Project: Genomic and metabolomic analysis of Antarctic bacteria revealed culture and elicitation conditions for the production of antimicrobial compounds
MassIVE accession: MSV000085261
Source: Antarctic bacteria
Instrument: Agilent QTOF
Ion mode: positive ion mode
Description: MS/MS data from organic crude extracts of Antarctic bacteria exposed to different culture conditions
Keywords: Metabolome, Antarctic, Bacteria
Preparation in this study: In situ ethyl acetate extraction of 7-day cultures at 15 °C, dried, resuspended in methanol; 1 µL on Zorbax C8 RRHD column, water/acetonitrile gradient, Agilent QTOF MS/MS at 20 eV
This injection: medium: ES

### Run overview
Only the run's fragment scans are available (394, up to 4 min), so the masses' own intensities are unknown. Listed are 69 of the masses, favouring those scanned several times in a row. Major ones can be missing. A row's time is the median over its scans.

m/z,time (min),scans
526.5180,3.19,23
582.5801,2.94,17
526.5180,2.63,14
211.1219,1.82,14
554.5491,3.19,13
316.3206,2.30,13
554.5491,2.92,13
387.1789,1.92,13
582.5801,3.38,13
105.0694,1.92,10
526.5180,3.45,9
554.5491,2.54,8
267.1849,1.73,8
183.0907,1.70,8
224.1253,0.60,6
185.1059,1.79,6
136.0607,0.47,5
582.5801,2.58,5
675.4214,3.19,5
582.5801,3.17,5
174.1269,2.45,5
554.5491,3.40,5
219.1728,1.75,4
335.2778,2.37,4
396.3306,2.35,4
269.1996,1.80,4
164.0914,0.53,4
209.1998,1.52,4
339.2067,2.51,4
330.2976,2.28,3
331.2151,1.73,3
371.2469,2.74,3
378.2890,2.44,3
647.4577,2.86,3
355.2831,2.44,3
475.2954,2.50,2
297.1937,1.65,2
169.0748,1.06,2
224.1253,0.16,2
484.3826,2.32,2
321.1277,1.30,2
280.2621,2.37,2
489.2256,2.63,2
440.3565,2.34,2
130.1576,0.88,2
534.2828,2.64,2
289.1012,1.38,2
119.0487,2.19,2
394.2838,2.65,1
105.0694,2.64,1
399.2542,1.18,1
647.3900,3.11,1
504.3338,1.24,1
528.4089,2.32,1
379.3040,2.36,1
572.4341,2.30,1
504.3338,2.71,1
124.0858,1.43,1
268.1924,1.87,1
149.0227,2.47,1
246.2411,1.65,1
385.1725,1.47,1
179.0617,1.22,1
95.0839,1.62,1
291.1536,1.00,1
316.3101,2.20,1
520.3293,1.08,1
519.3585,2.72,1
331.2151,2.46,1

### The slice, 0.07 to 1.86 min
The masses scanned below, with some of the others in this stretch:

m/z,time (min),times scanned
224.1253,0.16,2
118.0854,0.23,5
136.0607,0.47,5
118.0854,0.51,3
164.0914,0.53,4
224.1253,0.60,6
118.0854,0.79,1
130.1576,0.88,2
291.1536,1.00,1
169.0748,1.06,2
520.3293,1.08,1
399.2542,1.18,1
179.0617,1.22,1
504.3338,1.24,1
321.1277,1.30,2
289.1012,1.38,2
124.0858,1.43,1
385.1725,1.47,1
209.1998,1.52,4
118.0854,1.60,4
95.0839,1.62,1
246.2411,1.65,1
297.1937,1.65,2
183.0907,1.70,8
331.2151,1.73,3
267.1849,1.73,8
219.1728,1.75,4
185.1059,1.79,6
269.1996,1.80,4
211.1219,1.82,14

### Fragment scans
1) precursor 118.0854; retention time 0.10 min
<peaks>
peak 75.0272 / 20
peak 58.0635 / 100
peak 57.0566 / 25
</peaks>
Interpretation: Ion formula C5H12NO2+; adduct and structure open. (p = 1.00).
Peaks: 58.0635 = C3H8N+ loss of C2H4O2

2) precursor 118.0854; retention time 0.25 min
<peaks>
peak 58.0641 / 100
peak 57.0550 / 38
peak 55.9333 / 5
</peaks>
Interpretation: Ion formula C5H12NO2+; adduct and structure open. (p = 1.00).
Peaks: 58.0641 = C3H8N+ loss of C2H4O2

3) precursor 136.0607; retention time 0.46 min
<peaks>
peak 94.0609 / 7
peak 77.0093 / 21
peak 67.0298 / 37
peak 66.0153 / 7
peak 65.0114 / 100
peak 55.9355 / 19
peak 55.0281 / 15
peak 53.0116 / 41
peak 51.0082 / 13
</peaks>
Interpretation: Ion formula C5H6N5+; adduct and structure open. This scan alone may not settle the call. Some main peaks are unassigned, so the spectrum may be mixed.

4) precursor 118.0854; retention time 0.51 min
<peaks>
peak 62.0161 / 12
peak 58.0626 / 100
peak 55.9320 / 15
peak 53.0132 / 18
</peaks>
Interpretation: Tentative composition C5H12NO2+. This scan alone may not settle the call. Some main peaks are unassigned, so the spectrum may be mixed.

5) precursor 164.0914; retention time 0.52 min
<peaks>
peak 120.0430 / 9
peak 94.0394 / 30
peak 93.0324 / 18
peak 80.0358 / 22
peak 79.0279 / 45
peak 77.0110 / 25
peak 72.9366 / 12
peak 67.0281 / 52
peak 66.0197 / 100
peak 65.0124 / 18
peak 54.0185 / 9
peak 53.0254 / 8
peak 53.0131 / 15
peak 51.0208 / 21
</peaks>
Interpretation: [M+H]+ of C7H9N5; best candidate, uncertain: 6-dimethylaminopurine, CN(C)c1ncnc2nc[nH]c12. (p = 0.50).
Peaks: 53.0131 = C2HN2+ | 65.0124 = C3HN2+ loss of C4H9N3 | 67.0281 = C3H3N2+ loss of C4H7N3 | 79.0279 = C4H3N2+ loss of C3H7N3 | 94.0394 = C4H4N3+ loss of C3H6N2
Possible structures for C7H9N5 [M+H]+ (probability): 6-dimethylaminopurine, CN(C)c1ncnc2nc[nH]c12 (50%) | N,N-dimethyl-7H-purin-2-amine, CN(C)c1ncc2[nH]cnc2n1 (4%) | not listed (46%)

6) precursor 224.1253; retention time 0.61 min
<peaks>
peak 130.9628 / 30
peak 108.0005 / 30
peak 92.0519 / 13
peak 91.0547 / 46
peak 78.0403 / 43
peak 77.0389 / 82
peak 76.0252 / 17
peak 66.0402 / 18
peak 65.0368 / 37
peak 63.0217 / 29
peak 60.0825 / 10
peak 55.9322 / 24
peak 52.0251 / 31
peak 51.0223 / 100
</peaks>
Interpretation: Ion formula C12H18NO3+; adduct and structure open. This scan alone may not settle the call. (p = 0.96).
Peaks: 51.0223 = C4H3+ | 63.0217 = C5H3+ | 65.0368 = C5H5+ | 77.0389 = C6H5+ | 91.0547 = C7H7+

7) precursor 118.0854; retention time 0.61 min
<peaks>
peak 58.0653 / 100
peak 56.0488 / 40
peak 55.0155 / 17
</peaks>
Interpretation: Ion formula C5H12NO2+; adduct and structure open. (p = 1.00).
Peaks: 56.0488 = C3H6N+ loss of C2H6O2 | 58.0653 = C3H8N+ loss of C2H4O2

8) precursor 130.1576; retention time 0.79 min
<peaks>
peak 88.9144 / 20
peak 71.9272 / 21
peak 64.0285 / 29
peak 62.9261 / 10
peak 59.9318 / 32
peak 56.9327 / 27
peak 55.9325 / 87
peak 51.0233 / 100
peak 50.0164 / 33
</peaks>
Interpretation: Tentative composition C8H20N+. This scan alone may not settle the call. Some main peaks are unassigned, so the spectrum may be mixed.

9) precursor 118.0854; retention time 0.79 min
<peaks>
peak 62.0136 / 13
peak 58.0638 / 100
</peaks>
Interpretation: Ion formula C5H12NO2+; adduct and structure open. This scan alone may not settle the call. (p = 0.94).
Peaks: 58.0638 = C3H8N+ loss of C2H4O2

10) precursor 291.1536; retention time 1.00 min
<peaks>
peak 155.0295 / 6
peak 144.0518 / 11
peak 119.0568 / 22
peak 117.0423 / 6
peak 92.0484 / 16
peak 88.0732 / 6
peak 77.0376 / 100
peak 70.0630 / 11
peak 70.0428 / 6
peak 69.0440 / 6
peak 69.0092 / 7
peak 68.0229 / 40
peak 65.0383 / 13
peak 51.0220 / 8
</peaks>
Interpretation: By mass alone: 69.0440 C3H5N2+, 69.0092 C2HN2O+, 68.0229 C2H2N3+. No confident formula. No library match.

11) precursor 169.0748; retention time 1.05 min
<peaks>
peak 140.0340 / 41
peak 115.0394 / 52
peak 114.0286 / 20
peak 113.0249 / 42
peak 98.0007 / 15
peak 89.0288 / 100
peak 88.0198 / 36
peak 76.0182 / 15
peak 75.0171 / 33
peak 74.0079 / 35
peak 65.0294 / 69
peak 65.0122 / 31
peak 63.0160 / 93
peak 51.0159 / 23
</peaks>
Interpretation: Ion formula C11H9N2+; adduct and structure open. This scan alone may not settle the call. Some main peaks are unassigned, so the spectrum may be mixed.

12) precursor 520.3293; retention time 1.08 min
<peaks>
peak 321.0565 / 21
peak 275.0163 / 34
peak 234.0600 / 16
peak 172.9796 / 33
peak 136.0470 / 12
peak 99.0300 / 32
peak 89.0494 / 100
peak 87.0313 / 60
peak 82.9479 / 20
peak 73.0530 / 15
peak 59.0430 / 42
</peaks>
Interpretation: Tentative composition C22H50NO12+. This scan alone may not settle the call. Some main peaks are unassigned, so the spectrum may be mixed.

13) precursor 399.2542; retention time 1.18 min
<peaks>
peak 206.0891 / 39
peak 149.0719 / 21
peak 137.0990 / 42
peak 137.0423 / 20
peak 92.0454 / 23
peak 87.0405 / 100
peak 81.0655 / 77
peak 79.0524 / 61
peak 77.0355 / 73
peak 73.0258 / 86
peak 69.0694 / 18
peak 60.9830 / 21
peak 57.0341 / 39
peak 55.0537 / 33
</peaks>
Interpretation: By mass alone: 69.0694 C5H9+, 57.0341 C3H5O+, 55.0537 C4H7+. No confident formula. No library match.

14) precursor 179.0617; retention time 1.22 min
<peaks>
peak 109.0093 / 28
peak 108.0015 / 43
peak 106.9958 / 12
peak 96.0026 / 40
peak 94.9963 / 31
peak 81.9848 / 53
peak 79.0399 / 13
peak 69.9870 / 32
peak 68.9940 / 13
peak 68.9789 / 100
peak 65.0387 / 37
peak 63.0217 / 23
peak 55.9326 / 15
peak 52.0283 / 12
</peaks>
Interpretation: [M+H]+ of C9H10N2S; best candidate, uncertain: N,N-dimethyl-1,3-benzothiazol-2-amine, CN(C)c1nc2ccccc2s1. (p = 0.59).
Peaks: 63.0217 = C5H3+ | 65.0387 = C5H5+ | 68.9789 = C3HS+ | 94.9963 = C5H3S+ loss of C4H8N2 | 109.0093 = C6H5S+ loss of C3H6N2
Possible structures for C9H10N2S [M+H]+ (probability): N,N-dimethyl-1,3-benzothiazol-2-amine, CN(C)c1nc2ccccc2s1 (59%) | not listed (41%)

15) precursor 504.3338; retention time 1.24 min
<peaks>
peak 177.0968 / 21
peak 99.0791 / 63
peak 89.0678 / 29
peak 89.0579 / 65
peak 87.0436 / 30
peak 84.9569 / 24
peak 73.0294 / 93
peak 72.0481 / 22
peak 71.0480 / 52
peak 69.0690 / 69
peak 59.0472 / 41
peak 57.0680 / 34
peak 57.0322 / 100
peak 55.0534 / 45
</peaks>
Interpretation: By mass alone: 89.0579 C4H9O2+, 87.0436 C4H7O2+, 73.0294 C3H5O2+, 69.0690 C5H9+, 57.0322 C3H5O+, 55.0534 C4H7+. No confident formula. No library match.

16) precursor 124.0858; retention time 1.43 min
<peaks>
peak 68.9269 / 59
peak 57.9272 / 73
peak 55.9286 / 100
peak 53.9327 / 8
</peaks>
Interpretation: Tentative composition C6H10N3+. Some main peaks are unassigned, so the spectrum may be mixed.

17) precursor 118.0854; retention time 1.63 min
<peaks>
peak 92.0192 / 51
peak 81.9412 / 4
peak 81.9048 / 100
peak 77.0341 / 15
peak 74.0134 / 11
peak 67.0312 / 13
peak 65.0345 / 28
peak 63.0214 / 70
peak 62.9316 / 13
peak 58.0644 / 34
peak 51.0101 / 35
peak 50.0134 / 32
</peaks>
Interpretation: Ion formula C5H12NO2+; adduct and structure open. This scan alone may not settle the call. Some main peaks are unassigned, so the spectrum may be mixed.

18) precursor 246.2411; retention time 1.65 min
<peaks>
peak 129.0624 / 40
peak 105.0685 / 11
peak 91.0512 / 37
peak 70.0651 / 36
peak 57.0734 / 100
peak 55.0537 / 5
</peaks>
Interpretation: Tentative composition C14H32NO2+. Some main peaks are unassigned, so the spectrum may be mixed.

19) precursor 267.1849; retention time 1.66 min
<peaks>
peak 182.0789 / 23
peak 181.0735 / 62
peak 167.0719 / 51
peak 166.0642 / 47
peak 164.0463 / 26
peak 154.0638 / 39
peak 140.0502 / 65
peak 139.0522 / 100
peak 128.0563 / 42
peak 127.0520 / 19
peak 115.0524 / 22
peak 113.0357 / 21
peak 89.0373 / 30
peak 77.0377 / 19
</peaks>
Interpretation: Likely calcium adduct ion: CaC14H29NO+. (p = 0.55)

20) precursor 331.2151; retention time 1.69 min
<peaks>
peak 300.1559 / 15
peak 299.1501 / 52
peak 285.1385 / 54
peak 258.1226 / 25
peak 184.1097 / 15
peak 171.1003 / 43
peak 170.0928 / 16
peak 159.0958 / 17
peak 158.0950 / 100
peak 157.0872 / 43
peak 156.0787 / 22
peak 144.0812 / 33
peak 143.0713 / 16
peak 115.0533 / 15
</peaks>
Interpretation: [M]+ of C23H27N2; best candidate, uncertain: CN1C(=CC2=[N+](C)c3ccccc3C2(C)C)C(C)(C)c2ccccc21. Some main peaks are unassigned, so the spectrum may be mixed.

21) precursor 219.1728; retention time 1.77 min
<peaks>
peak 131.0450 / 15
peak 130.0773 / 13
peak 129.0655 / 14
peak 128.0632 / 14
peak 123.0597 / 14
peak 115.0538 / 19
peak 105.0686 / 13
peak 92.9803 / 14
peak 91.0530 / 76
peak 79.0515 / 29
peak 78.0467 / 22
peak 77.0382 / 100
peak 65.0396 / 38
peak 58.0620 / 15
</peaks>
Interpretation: Ion formula C15H23O+; adduct and structure open. This scan alone may not settle the call. (p = 0.96).
Peaks: 65.0396 = C5H5+ | 77.0382 = C6H5+ | 91.0530 = C7H7+ | 105.0686 = C8H9+ | 115.0538 = C9H7+

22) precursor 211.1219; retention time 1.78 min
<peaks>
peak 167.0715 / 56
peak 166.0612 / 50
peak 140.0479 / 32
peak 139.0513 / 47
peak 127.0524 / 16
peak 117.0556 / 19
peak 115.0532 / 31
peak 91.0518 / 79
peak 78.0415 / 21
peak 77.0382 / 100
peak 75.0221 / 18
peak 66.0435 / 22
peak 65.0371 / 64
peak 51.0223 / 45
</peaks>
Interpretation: Likely formula C14H14N2 ([M+H]+, ion C14H15N2+). (p = 0.88).
Peaks: 51.0223 = C4H3+ | 65.0371 = C5H5+ | 77.0382 = C6H5+ | 115.0532 = C9H7+ loss of C5H8N2 | 127.0524 = C10H7+ loss of C4H8N2 | 140.0479 = C10H6N+ loss of C4H9N
Possible structures for C14H14N2 [M+H]+ (probability): N,N-diphenylaziridin-1-amine, c1ccc(N(c2ccccc2)N2CC2)cc1 (7%) | 2-ethenyl-1,1-diphenylhydrazine, C=CNN(c1ccccc1)c1ccccc1 (5%) | not listed (88%)

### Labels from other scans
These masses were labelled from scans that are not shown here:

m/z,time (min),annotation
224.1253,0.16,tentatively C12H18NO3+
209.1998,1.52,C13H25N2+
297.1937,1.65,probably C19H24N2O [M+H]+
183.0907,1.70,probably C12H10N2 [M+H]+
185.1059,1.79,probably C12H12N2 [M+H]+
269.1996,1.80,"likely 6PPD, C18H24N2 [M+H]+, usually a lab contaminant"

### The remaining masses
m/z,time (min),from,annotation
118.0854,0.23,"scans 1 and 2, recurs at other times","C5H12NO2+ (perhaps background, or a peak's tail)"
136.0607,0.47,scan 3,probably C5H6N5+ (the spectrum may be mixed)
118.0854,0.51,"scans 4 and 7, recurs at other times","tentatively C5H12NO2+ (the spectrum may be mixed) (perhaps background, or a peak's tail)"
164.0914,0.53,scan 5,"tentatively 6-dimethylaminopurine, C7H9N5 [M+H]+"
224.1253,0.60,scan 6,probably C12H18NO3+
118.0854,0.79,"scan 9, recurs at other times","probably C5H12NO2+ (perhaps background, or a peak's tail)"
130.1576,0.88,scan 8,tentatively C8H20N+ (the spectrum may be mixed)
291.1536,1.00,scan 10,unknown
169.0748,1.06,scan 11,probably C11H9N2+ (the spectrum may be mixed)
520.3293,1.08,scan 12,tentatively C22H50NO12+ (the spectrum may be mixed)
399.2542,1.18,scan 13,unknown
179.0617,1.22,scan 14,"tentatively N,N-dimethyl-1,3-benzothiazol-2-amine, C9H10N2S [M+H]+, usually a lab contaminant"
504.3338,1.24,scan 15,unknown
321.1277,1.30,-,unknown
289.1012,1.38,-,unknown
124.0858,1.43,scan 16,tentatively C6H10N3+ (the spectrum may be mixed)
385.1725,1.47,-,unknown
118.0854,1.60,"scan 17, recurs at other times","probably C5H12NO2+ (the spectrum may be mixed) (perhaps background, or a peak's tail)"
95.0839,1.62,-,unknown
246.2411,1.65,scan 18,tentatively C14H32NO2+ (the spectrum may be mixed)
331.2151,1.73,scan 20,"tentatively CN1C(=CC2=[N+](C)c3ccccc3C2(C)C)C(C)(C)c2ccccc21, C23H27N2 [M]+ (the spectrum may be mixed), usually a lab contaminant"
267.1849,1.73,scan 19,probably a calcium adduct ion
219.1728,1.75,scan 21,probably C15H23O+
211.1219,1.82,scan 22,probably C14H14N2 [M+H]+